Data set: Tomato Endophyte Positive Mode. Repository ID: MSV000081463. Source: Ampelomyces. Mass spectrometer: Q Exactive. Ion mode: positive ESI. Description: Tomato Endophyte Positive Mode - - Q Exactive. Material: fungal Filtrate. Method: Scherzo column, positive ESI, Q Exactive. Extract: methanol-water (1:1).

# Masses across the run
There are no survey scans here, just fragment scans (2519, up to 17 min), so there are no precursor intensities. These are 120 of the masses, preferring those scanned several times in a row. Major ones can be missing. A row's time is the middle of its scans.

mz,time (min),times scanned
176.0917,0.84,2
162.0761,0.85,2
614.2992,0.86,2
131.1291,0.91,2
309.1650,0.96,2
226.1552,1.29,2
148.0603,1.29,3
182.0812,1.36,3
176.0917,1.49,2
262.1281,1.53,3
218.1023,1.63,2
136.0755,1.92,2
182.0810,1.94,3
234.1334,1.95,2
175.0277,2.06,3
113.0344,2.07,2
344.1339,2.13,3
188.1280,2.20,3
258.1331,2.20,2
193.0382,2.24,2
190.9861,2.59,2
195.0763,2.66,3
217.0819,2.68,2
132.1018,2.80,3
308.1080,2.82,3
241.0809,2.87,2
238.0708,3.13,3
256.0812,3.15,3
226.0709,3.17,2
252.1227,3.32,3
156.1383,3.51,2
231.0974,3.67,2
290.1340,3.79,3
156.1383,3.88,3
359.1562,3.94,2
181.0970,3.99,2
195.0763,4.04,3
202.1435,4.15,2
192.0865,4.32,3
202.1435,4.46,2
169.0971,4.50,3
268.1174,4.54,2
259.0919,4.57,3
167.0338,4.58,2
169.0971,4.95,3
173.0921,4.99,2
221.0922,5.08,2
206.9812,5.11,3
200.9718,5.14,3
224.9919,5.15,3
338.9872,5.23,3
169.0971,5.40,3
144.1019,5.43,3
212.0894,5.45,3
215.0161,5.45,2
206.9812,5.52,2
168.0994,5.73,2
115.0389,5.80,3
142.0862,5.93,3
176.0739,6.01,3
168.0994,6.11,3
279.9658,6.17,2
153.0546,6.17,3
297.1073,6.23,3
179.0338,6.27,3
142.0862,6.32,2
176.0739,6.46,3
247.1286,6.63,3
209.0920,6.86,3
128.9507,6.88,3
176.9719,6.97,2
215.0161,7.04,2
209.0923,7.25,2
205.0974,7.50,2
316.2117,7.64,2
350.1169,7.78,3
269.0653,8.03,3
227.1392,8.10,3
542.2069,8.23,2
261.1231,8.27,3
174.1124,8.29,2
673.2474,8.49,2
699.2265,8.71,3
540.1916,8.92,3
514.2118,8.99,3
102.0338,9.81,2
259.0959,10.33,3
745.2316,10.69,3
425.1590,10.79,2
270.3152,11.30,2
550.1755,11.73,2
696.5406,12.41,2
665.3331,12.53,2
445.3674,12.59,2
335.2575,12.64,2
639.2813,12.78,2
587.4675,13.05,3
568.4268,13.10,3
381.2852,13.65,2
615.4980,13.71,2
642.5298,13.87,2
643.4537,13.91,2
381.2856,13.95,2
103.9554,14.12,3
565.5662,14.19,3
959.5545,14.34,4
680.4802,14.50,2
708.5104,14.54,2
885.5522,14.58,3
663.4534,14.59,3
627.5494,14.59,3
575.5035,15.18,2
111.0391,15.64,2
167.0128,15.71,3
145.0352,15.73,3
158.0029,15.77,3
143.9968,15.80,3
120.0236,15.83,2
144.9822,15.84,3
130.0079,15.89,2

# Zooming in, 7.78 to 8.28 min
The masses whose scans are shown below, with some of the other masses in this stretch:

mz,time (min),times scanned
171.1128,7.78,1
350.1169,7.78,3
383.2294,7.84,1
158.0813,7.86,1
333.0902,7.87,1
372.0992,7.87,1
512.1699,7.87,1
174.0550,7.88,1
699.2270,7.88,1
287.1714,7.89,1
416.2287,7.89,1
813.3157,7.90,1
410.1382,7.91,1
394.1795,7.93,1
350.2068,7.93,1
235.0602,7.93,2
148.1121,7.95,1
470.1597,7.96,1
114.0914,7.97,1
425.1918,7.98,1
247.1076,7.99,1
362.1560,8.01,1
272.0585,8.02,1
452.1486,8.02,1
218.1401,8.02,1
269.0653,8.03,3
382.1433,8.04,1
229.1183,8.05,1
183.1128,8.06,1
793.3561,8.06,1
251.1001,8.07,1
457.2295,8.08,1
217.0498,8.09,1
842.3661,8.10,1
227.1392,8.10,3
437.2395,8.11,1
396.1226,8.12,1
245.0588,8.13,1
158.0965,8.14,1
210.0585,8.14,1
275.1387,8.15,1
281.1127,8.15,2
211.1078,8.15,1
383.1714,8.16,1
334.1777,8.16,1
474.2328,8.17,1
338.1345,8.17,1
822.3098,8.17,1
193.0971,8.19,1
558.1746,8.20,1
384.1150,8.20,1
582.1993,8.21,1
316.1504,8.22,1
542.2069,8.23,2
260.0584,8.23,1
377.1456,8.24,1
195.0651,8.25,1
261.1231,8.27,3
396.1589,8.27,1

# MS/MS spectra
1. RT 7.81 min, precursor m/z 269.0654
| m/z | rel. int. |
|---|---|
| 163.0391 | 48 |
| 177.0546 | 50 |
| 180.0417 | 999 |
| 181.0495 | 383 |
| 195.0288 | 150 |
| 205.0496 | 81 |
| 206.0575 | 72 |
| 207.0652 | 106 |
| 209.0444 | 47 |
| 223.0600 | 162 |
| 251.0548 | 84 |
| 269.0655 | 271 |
Ion formula C12H13O7+; adduct and structure open.
Assigned peaks:
  163.0391: C9H7O3+
  177.0546: C10H9O3+ (loss of C2H4O4)
  180.0417: C9H8O4+•
  181.0495: C9H9O4+ (loss of C3H4O3)
  195.0288: C9H7O5+ (loss of C3H6O2)
  205.0496: C11H9O4+ (loss of CH2O2 + H2O)
  207.0652: C11H11O4+ (loss of CH2O3)
  209.0444: C10H9O5+ (loss of C2H4O2)
  223.0600: C11H11O5+ (loss of CH2O2)
  251.0548: C12H11O6+ (loss of H2O)
  269.0655: C12H13O7+ (precursor)

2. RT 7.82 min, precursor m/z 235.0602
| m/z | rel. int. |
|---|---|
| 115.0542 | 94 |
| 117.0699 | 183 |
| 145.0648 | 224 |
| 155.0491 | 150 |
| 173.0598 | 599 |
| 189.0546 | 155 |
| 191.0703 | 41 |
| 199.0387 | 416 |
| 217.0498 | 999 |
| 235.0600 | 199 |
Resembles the [M+H]+ spectrum of 4,8-dihydroxy-7-(hydroxymethyl)-6-methoxy-3,4-dihydro-2H-naphthalen-1-one (COc1cc2c(c(O)c1CO)C(=O)CCC2O, m/z 239.0914); the precursor differs by -H4. Likely C12H10O5, observed as [M+H]+. Treat the relationship as a lead only.
Assigned peaks:
  115.0542: C9H7+
  117.0699: C9H9+
  145.0648: C10H9O+ (loss of C2H2O4)
  173.0598: C11H9O2+ (loss of CH2O3)
  189.0546: C11H9O3+ (loss of CH2O2)
  191.0703: C11H11O3+ (loss of CO2)
  199.0387: C12H7O3+ (loss of 2 H2O)
  217.0498: C12H9O4+ (loss of H2O)
  235.0600: C12H11O5+ (precursor)

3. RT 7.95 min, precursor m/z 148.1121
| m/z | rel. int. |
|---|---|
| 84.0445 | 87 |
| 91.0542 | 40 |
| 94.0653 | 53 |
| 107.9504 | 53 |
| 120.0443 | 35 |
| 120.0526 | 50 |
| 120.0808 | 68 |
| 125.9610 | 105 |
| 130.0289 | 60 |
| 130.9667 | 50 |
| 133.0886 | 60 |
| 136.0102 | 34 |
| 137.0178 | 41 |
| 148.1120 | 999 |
Best ion formula, uncertain: C10H14N+. This ion alone may not settle the call.

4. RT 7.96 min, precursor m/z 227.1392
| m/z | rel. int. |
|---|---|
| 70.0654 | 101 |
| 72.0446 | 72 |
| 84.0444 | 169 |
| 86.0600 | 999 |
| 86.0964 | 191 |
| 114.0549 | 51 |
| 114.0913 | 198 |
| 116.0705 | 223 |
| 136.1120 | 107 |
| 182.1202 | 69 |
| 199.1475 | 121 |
Level 3: C11H18N2O3 | [M+H]+ | cyclo(L-Leu-L-4-Hyp) or isomer | OC1CC2C(=O)NC(CC(C)C)C(=O)N2C1.
Assigned peaks:
  70.0654: C4H8N+
  72.0446: C3H6NO+
  86.0600: C4H8NO+
  86.0964: C5H12N+
  114.0549: C5H8NO2+
  114.0913: C6H12NO+
  136.1120: C9H14N+ (loss of C2H5NO3)

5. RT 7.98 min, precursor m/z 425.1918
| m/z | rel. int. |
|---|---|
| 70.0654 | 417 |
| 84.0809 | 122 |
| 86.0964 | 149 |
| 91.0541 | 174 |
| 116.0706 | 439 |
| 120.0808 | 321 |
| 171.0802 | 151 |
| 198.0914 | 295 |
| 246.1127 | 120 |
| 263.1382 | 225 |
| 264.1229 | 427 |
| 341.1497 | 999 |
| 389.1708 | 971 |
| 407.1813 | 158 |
Likely formula C20H28N2O8 ([M+H]+, ion C20H29N2O8+). Class: Carboxylic acids and derivatives.
Chance of each structure for C20H28N2O8 [M+H]+:
  13% O=C(CNC(Cc1ccccc1)C(=O)N1CCCC1C(=O)O)C(O)C(O)C(O)CO (in silico)
  4% O=C(O)C1CCCN1C(=O)C(Cc1ccccc1)NCC1(O)OC(CO)C(O)C1O (in silico)
  83% not listed
Assigned peaks:
  70.0654: C4H8N+
  84.0809: C5H10N+
  86.0964: C5H12N+
  91.0541: C7H7+
  116.0706: C5H10NO2+
  120.0808: C8H10N+
  171.0802: C12H11O+
  198.0914: C13H12NO+
  246.1127: C14H16NO3+
  263.1382: C14H19N2O3+
  264.1229: C14H18NO4+
  341.1497: C19H21N2O4+
  389.1708: C20H25N2O6+ (loss of 2 H2O)
  407.1813: C20H27N2O7+ (loss of H2O)

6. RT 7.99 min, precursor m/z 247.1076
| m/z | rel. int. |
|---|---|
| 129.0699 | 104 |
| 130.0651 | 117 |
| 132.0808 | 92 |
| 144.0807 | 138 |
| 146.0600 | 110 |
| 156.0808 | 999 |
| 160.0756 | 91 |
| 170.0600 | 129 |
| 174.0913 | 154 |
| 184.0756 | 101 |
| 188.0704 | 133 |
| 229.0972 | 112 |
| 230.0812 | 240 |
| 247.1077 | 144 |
Likely formula C13H14N2O3 ([M+H]+, ion C13H15N2O3+).
Chance of each structure for C13H14N2O3 [M+H]+:
  43% O=C(O)C1Cc2c([nH]c3ccccc23)C(CO)N1
  4% 2-amino-5-(1H-indol-3-yl)-4-oxopentanoic acid, NC(CC(=O)Cc1c[nH]c2ccccc12)C(=O)O
  53% not listed
Assigned peaks:
  129.0699: C10H9+
  130.0651: C9H8N+
  132.0808: C9H10N+
  144.0807: C10H10N+
  146.0600: C9H8NO+
  156.0808: C11H10N+ (loss of C2H5NO3)
  160.0756: C10H10NO+ (loss of C3H5NO2)
  170.0600: C11H8NO+ (loss of C2H7NO2)
  174.0913: C11H12NO+ (loss of C2H3NO2)
  184.0756: C12H10NO+ (loss of CH5NO2)
  188.0704: C11H10NO2+ (loss of C2H5NO)
  229.0972: C13H13N2O2+ (loss of H2O)
  230.0812: C13H12NO3+ (loss of NH3)
  247.1077: C13H15N2O3+ (precursor)

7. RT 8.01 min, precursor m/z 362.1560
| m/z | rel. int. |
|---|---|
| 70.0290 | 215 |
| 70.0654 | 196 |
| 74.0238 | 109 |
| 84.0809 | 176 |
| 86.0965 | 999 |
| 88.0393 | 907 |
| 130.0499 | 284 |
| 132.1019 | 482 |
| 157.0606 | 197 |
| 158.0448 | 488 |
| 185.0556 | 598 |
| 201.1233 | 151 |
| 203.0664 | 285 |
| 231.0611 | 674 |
Likely formula C14H23N3O8 ([M+H]+, ion C14H24N3O8+).
Chance of each structure for C14H23N3O8 [M+H]+:
  12% Asp-Asp-Ile, CCC(C)C(NC(=O)C(CC(=O)O)NC(=O)C(N)CC(=O)O)C(=O)O
  11% Asp-Asp-Leu, CC(C)CC(NC(=O)C(CC(=O)O)NC(=O)C(N)CC(=O)O)C(=O)O
  77% not listed
Assigned peaks:
  70.0290: C3H4NO+
  70.0654: C4H8N+
  74.0238: C2H4NO2+
  84.0809: C5H10N+
  86.0965: C5H12N+
  88.0393: C3H6NO2+
  130.0499: C5H8NO3+
  132.1019: C6H14NO2+
  157.0606: C6H9N2O3+
  158.0448: C6H8NO4+
  185.0556: C7H9N2O4+
  201.1233: C9H17N2O3+
  203.0664: C7H11N2O5+
  231.0611: C8H11N2O6+

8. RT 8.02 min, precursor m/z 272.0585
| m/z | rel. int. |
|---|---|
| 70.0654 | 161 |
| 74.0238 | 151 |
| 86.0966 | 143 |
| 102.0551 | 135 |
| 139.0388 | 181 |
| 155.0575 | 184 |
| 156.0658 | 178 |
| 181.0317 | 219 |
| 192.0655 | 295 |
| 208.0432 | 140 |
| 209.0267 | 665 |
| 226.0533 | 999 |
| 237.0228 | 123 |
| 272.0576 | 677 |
Likely formula C11H13NO5S ([M+H]+, ion C11H14NO5S+).
Assigned peaks:
  70.0654: C4H8N+
  74.0238: C2H4NO2+
  102.0551: C4H8NO2+
  139.0388: C7H7O3+
  155.0575: C7H9NO3+•
  156.0658: C7H10NO3+
  181.0317: C9H9O2S+ (loss of C2H5NO3)
  192.0655: C10H10NO3+ (loss of CH4O2S)
  208.0432: C10H10NO2S+ (loss of CH2O2 + H2O)
  209.0267: C10H9O3S+ (loss of CH5NO2)
  226.0533: C10H12NO3S+ (loss of CH2O2)
  272.0576: C11H14NO5S+ (precursor)

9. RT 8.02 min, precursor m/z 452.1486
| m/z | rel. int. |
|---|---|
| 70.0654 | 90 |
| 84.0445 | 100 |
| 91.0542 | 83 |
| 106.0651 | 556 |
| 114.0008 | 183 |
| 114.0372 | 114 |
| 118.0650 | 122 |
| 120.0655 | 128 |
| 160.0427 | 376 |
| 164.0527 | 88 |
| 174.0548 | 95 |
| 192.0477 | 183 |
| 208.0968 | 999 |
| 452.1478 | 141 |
Formula only (level 4): C20H25N3O7S, [M+H]+.
Assigned peaks:
  70.0654: C4H8N+
  84.0445: C4H6NO+
  91.0542: C7H7+
  106.0651: C7H8N+
  114.0008: C4H4NOS+
  114.0372: C5H8NS+
  118.0650: C8H8N+
  120.0655: C4H10NO3+
  160.0427: C6H10NO2S+
  164.0527: C9H10NS+
  174.0548: C10H8NO2+
  192.0477: C10H10NOS+
  208.0968: C11H14NO3+
  452.1478: C20H26N3O7S+ (precursor)

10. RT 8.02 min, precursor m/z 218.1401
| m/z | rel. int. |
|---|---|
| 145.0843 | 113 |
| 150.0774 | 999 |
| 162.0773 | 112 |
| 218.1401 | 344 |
Likely formula C11H15N5 ([M+H]+, ion C11H16N5+).
Chance of each structure for C11H15N5 [M+H]+:
  26% 7-methyl-N-(3-methylbut-2-enyl)purin-6-amine, CC(C)=CCNc1ncnc2ncn(C)c12
  23% 9-methyl-N-(3-methylbut-2-enyl)purin-6-amine, CC(C)=CCNc1ncnc2c1ncn2C
  51% not listed
Assigned peaks:
  150.0774: C6H8N5+ (loss of C5H8)
  162.0773: C7H8N5+ (loss of C4H8)
  218.1401: C11H16N5+ (precursor)

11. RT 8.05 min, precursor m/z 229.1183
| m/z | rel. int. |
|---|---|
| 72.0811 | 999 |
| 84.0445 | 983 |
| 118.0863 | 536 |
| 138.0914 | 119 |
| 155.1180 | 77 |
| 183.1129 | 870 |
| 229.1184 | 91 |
Ion formula C10H17N2O4+; adduct and structure open. Class: Carboxylic acids and derivatives.
Assigned peaks:
  72.0811: C4H10N+
  84.0445: C4H6NO+
  118.0863: C5H12NO2+
  138.0914: C8H12NO+ (loss of C2H5NO3)
  155.1180: C8H15N2O+ (loss of C2H2O3)
  183.1129: C9H15N2O2+ (loss of CH2O2)
  229.1184: C10H17N2O4+ (precursor)

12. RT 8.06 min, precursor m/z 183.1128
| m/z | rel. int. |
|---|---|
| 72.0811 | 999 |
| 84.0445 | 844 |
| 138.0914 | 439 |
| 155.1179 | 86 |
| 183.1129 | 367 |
Ion formula C9H15N2O2+; adduct and structure open. May be an in-source fragment.
Assigned peaks:
  72.0811: C4H10N+
  84.0445: C4H6NO+ (loss of C5H9NO)
  138.0914: C8H12NO+ (loss of CH3NO)
  155.1179: C8H15N2O+ (loss of CO)
  183.1129: C9H15N2O2+ (precursor)

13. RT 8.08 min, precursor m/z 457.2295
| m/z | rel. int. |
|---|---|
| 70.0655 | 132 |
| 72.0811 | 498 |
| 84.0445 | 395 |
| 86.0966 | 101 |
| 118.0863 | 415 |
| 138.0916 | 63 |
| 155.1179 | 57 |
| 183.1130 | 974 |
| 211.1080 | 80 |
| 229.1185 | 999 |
Ion formula C20H33N4O8+; adduct and structure open.
Assigned peaks:
  70.0655: C4H8N+
  72.0811: C4H10N+
  84.0445: C4H6NO+
  86.0966: C5H12N+
  118.0863: C5H12NO2+
  138.0916: C8H12NO+
  155.1179: C8H15N2O+
  183.1130: C9H15N2O2+
  211.1080: C10H15N2O3+
  229.1185: C10H17N2O4+

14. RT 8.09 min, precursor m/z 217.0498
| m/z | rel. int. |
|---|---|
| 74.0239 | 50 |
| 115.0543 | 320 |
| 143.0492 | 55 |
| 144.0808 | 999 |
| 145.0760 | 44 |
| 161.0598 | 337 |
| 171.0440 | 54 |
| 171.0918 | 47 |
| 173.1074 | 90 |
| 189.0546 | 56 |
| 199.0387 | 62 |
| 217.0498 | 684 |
Best ion formula, uncertain: C12H9O4+.

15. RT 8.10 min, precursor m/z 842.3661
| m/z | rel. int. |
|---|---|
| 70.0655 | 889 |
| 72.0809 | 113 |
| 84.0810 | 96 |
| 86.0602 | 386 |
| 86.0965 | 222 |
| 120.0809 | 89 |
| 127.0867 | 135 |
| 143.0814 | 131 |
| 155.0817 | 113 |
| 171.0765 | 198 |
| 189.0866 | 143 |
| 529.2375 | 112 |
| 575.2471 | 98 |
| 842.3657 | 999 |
Small ions: 171.0765 C7H11N2O3+, 155.0817 C7H11N2O2+, 143.0814 C6H11N2O2+, 127.0867 C6H11N2O+, 120.0809 C8H10N+, 86.0965 C5H12N+, 86.0602 C4H8NO+, 84.0810 C5H10N+, 72.0809 C4H10N+, 70.0655 C4H8N+.

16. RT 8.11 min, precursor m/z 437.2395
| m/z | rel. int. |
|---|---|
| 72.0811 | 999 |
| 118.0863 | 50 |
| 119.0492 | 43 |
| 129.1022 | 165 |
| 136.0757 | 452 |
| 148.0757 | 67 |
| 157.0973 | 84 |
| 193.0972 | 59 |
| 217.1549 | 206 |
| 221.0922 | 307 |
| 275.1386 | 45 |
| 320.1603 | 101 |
Likely formula C21H32N4O6 ([M+H]+, ion C21H33N4O6+). Class: Polypeptides.
Chance of each structure for C21H32N4O6 [M+H]+:
  12% CC(C)C(NC(=O)C(NC(=O)CNC(=O)C(N)Cc1ccc(O)cc1)C(C)C)C(=O)O (in silico)
  88% not listed
Assigned peaks:
  72.0811: C4H10N+
  118.0863: C5H12NO2+
  119.0492: C8H7O+
  129.1022: C6H13N2O+
  136.0757: C8H10NO+
  148.0757: C9H10NO+
  157.0973: C7H13N2O2+
  193.0972: C10H13N2O2+
  217.1549: C10H21N2O3+
  221.0922: C11H13N2O3+
  275.1386: C15H19N2O3+
  320.1603: C16H22N3O4+

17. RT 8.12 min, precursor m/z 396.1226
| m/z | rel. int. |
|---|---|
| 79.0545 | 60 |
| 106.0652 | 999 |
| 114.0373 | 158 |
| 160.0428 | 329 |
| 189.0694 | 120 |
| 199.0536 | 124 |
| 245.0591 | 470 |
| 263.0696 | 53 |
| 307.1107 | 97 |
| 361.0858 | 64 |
Likely formula C17H21N3O6S ([M+H]+, ion C17H22N3O6S+).
Chance of each structure for C17H21N3O6S [M+H]+:
  18% CC1(C)SC(C(NC(=O)C(N)c2ccccc2)C(=O)O)N(C=O)C1C(=O)O
  6% CC1(C)SC(C(NC(=O)C(NC=O)c2ccccc2)C(=O)O)NC1C(=O)O (in silico)
  76% not listed
Assigned peaks:
  79.0545: C6H7+
  106.0652: C7H8N+
  114.0373: C5H8NS+
  160.0428: C6H10NO2S+
  245.0591: C9H13N2O4S+
  263.0696: C9H15N2O5S+
  307.1107: C15H19N2O3S+ (loss of C2H3NO3)
  361.0858: C17H17N2O5S+ (loss of H2O + NH3)

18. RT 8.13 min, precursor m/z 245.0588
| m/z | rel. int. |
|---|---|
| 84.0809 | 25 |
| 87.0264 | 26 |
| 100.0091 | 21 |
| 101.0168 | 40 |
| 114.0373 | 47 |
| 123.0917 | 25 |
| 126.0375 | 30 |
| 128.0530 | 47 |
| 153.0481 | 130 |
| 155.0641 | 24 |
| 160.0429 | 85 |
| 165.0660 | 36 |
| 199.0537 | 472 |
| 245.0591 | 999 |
Ion formula C9H13N2O4S+; adduct and structure open. Class: Carboxylic acids and derivatives.
Assigned peaks:
  84.0809: C5H10N+
  87.0264: C4H7S+
  101.0168: C3H5N2S+
  114.0373: C5H8NS+
  123.0917: C7H11N2+
  126.0375: C6H8NS+
  128.0530: C6H10NS+
  153.0481: C7H9N2S+ (loss of C2H4O4)
  155.0641: C7H11N2S+ (loss of C2H2O4)
  160.0429: C6H10NO2S+ (loss of C3H3NO2)
  165.0660: C8H9N2O2+ (loss of CH4O2S)
  199.0537: C8H11N2O2S+ (loss of CH2O2)
  245.0591: C9H13N2O4S+ (precursor)

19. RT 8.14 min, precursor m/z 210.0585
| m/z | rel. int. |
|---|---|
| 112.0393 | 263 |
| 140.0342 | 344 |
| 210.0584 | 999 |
Small ions: 112.0393 C5H6NO2+.

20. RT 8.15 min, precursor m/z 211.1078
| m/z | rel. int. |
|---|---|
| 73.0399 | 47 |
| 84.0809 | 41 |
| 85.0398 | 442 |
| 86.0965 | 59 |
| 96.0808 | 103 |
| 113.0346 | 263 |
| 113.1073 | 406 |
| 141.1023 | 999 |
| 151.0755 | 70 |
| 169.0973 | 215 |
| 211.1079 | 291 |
Ion formula C10H15N2O3+; adduct and structure open.
Assigned peaks:
  73.0399: C2H5N2O+
  84.0809: C5H10N+
  85.0398: C3H5N2O+
  86.0965: C5H12N+
  96.0808: C6H10N+
  113.0346: C4H5N2O2+ (loss of C6H10O)
  113.1073: C6H13N2+ (loss of C4H2O3)
  141.1023: C7H13N2O+ (loss of C3H2O2)
  151.0755: C9H11O2+ (loss of CH4N2O)
  169.0973: C8H13N2O2+ (loss of C2H2O)
  211.1079: C10H15N2O3+ (precursor)

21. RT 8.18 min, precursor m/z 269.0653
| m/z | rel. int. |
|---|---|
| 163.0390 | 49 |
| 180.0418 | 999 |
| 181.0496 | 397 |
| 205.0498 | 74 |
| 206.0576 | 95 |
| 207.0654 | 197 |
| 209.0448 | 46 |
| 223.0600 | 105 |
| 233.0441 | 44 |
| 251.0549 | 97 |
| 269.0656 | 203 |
Ion formula C12H13O7+; adduct and structure open.
Assigned peaks:
  163.0390: C9H7O3+
  180.0418: C9H8O4+•
  181.0496: C9H9O4+ (loss of C3H4O3)
  205.0498: C11H9O4+ (loss of CH2O2 + H2O)
  207.0654: C11H11O4+ (loss of CH2O3)
  209.0448: C10H9O5+ (loss of C2H4O2)
  223.0600: C11H11O5+ (loss of CH2O2)
  233.0441: C12H9O5+ (loss of 2 H2O)
  251.0549: C12H11O6+ (loss of H2O)
  269.0656: C12H13O7+ (precursor)

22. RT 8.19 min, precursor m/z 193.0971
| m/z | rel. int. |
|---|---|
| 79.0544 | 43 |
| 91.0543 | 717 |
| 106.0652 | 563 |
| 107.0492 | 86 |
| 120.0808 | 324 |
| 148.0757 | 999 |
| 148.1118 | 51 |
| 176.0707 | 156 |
Ion formula C10H13N2O2+; adduct and structure open. Class: Carboxylic acids and derivatives.
Assigned peaks:
  79.0544: C6H7+
  91.0543: C7H7+
  106.0652: C7H8N+ (loss of C3H5NO2)
  107.0492: C7H7O+ (loss of C3H6N2O)
  120.0808: C8H10N+ (loss of C2H3NO2)
  148.0757: C9H10NO+ (loss of CH3NO)
  176.0707: C10H10NO2+ (loss of NH3)

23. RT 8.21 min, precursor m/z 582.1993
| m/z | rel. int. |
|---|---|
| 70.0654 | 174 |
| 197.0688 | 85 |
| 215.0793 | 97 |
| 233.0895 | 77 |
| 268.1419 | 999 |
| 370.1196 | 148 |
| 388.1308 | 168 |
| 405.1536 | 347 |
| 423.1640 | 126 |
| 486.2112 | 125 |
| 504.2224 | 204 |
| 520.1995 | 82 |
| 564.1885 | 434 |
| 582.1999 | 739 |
Losses from the precursor: H2O to 564.1885. Small ions: 70.0654 C4H8N+.

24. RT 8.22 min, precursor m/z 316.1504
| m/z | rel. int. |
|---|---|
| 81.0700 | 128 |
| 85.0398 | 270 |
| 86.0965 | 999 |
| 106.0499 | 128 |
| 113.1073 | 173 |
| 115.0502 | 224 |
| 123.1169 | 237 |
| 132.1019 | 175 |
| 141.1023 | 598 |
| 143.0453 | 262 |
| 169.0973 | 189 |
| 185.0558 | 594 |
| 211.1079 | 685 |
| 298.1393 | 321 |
Ion formula C13H22N3O6+; adduct and structure open.
Assigned peaks:
  81.0700: C6H9+
  85.0398: C3H5N2O+
  86.0965: C5H12N+
  106.0499: C3H8NO3+
  113.1073: C6H13N2+
  115.0502: C4H7N2O2+
  123.1169: C9H15+
  132.1019: C6H14NO2+
  141.1023: C7H13N2O+
  143.0453: C5H7N2O3+
  169.0973: C8H13N2O2+
  185.0558: C7H9N2O4+
  211.1079: C10H15N2O3+
  298.1393: C13H20N3O5+ (loss of H2O)

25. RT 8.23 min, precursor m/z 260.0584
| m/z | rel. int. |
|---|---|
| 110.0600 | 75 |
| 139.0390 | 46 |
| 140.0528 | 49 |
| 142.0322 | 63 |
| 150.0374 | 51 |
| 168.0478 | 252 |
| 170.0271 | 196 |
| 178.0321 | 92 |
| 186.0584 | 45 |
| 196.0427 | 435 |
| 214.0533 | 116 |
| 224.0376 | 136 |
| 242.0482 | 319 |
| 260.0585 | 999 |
Ion formula C10H14NO5S+; adduct and structure open.
Assigned peaks:
  110.0600: C6H8NO+
  139.0390: C7H7O3+
  140.0528: C7H10NS+
  142.0322: C6H8NOS+
  150.0374: C8H8NS+
  168.0478: C8H10NOS+ (loss of C2H4O4)
  170.0271: C7H8NO2S+ (loss of C3H6O3)
  178.0321: C9H8NOS+
  186.0584: C8H12NO2S+ (loss of C2H2O3)
  196.0427: C9H10NO2S+ (loss of CH2O2 + H2O)
  214.0533: C9H12NO3S+ (loss of CH2O2)
  224.0376: C10H10NO3S+ (loss of 2 H2O)
  242.0482: C10H12NO4S+ (loss of H2O)
  260.0585: C10H14NO5S+ (precursor)

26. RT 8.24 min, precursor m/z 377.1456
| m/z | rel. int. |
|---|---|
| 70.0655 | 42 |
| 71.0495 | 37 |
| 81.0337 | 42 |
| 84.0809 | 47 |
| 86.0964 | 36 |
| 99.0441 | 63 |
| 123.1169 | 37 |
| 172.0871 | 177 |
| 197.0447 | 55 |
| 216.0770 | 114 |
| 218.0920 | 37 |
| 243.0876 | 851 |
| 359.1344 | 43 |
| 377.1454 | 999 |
Formula C17H20N4O6, ion [M+H]+. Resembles Riboflavin (Cc1cc2nc3c(=O)[nH]c(=O)nc-3n(CC(O)C(O)C(O)CO)c2cc1C) but not peak for peak; possibly an isomer.
Assigned peaks:
  71.0495: C4H7O+
  81.0337: C5H5O+
  99.0441: C5H7O2+
  172.0871: C10H10N3+
  216.0770: C11H10N3O2+
  218.0920: C11H12N3O2+
  243.0876: C12H11N4O2+
  359.1344: C17H19N4O5+ (loss of H2O)
  377.1454: C17H21N4O6+ (precursor)

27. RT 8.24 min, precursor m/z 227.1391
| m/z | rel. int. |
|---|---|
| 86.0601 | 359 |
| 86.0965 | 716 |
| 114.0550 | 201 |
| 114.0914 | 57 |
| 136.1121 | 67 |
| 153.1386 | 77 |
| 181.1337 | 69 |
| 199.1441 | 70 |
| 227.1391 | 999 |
Likely formula C11H18N2O3 ([M+H]+, ion C11H19N2O3+). Class: Carboxylic acids and derivatives.
Chance of each structure for C11H18N2O3 [M+H]+:
  27% CC(C)CC1NC(=O)C2C(O)CCN2C1=O
  12% cyclo(L-Leu-L-4-Hyp), CC(C)CC1NC(=O)C2CC(O)CN2C1=O
  9% cyclo(2-Hydroxy-Pro-Leu), CC(C)CC1NC(=O)C2(O)CCCN2C1=O
  6% CCC(C)C1NC(=O)C2C(O)CCN2C1=O
  6% CC(C)CC1N=C(O)C2CCC(O)N2C1=O
  40% not listed
Assigned peaks:
  86.0601: C4H8NO+
  86.0965: C5H12N+
  114.0550: C5H8NO2+
  114.0914: C6H12NO+
  136.1121: C9H14N+ (loss of C2H5NO3)
  153.1386: C9H17N2+ (loss of C2H2O3)
  181.1337: C10H17N2O+ (loss of CH2O2)
  199.1441: C10H19N2O2+ (loss of CO)
  227.1391: C11H19N2O3+ (precursor)

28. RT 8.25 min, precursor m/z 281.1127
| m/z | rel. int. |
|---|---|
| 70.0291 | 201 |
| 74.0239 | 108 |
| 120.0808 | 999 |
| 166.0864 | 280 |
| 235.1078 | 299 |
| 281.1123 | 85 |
Tentatively beta-aspartyl-phenylalanine, NC(CC(=O)NC(Cc1ccccc1)C(=O)O)C(=O)O (C13H16N2O5, [M+H]+).
Chance of each structure for C13H16N2O5 [M+H]+:
  62% beta-aspartyl-phenylalanine, NC(CC(=O)NC(Cc1ccccc1)C(=O)O)C(=O)O
  5% Asp-Phe, NC(CC(=O)O)C(=O)NC(Cc1ccccc1)C(=O)O
  33% not listed
Assigned peaks:
  70.0291: C3H4NO+
  74.0239: C2H4NO2+
  120.0808: C8H10N+
  166.0864: C9H12NO2+
  235.1078: C12H15N2O3+ (loss of CH2O2)
  281.1123: C13H17N2O5+ (precursor)

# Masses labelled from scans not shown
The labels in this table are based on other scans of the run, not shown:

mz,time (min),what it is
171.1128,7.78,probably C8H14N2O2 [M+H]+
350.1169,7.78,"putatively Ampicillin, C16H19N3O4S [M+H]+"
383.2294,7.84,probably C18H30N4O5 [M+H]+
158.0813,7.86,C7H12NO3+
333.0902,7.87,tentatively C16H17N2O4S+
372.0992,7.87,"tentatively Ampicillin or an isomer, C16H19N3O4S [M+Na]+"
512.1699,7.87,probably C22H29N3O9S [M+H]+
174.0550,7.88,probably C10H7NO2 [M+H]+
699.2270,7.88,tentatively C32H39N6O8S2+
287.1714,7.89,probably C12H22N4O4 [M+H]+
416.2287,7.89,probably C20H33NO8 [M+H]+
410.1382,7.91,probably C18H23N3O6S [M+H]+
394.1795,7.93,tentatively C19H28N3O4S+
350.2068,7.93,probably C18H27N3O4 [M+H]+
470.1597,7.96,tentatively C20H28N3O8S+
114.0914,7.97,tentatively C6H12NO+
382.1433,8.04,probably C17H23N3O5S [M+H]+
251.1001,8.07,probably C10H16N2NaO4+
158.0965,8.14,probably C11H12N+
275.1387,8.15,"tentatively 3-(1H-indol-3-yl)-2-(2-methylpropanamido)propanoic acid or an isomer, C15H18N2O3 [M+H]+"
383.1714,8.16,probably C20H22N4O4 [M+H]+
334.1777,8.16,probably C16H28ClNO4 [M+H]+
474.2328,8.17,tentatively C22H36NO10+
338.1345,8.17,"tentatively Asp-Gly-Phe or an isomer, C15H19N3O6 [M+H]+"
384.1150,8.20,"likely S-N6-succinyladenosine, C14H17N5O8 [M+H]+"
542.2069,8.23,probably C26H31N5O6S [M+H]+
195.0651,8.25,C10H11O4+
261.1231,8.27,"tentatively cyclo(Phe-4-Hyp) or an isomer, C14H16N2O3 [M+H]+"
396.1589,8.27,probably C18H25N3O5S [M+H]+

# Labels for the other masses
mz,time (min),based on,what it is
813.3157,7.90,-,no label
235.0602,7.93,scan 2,probably C12H10O5 [M+H]+
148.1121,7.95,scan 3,tentatively C10H14N+
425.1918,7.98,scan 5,probably C20H28N2O8 [M+H]+
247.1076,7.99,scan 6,probably C13H14N2O3 [M+H]+
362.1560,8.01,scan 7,probably C14H23N3O8 [M+H]+
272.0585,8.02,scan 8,probably C11H13NO5S [M+H]+
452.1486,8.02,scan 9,probably C20H25N3O7S [M+H]+
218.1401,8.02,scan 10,probably C11H15N5 [M+H]+
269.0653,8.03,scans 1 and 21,C12H13O7+
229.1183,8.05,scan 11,C10H17N2O4+
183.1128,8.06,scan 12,C9H15N2O2+
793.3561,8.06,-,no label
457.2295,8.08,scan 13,C20H33N4O8+
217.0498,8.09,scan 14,tentatively C12H9O4+
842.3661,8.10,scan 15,no label
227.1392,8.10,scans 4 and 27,"tentatively cyclo(L-Leu-L-4-Hyp) or an isomer, C11H18N2O3 [M+H]+"
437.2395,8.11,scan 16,probably C21H32N4O6 [M+H]+
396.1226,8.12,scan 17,probably C17H21N3O6S [M+H]+
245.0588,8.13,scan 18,C9H13N2O4S+
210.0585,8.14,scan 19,no label
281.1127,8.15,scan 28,"tentatively beta-aspartyl-phenylalanine, C13H16N2O5 [M+H]+"
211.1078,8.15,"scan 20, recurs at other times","C10H15N2O3+ (perhaps background, or a peak's tail)"
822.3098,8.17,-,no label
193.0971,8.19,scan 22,C10H13N2O2+
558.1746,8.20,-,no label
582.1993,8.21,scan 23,no label
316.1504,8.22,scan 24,C13H22N3O6+
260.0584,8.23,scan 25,C10H14NO5S+
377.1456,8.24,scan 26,"tentatively Riboflavin or an isomer, C17H20N4O6 [M+H]+"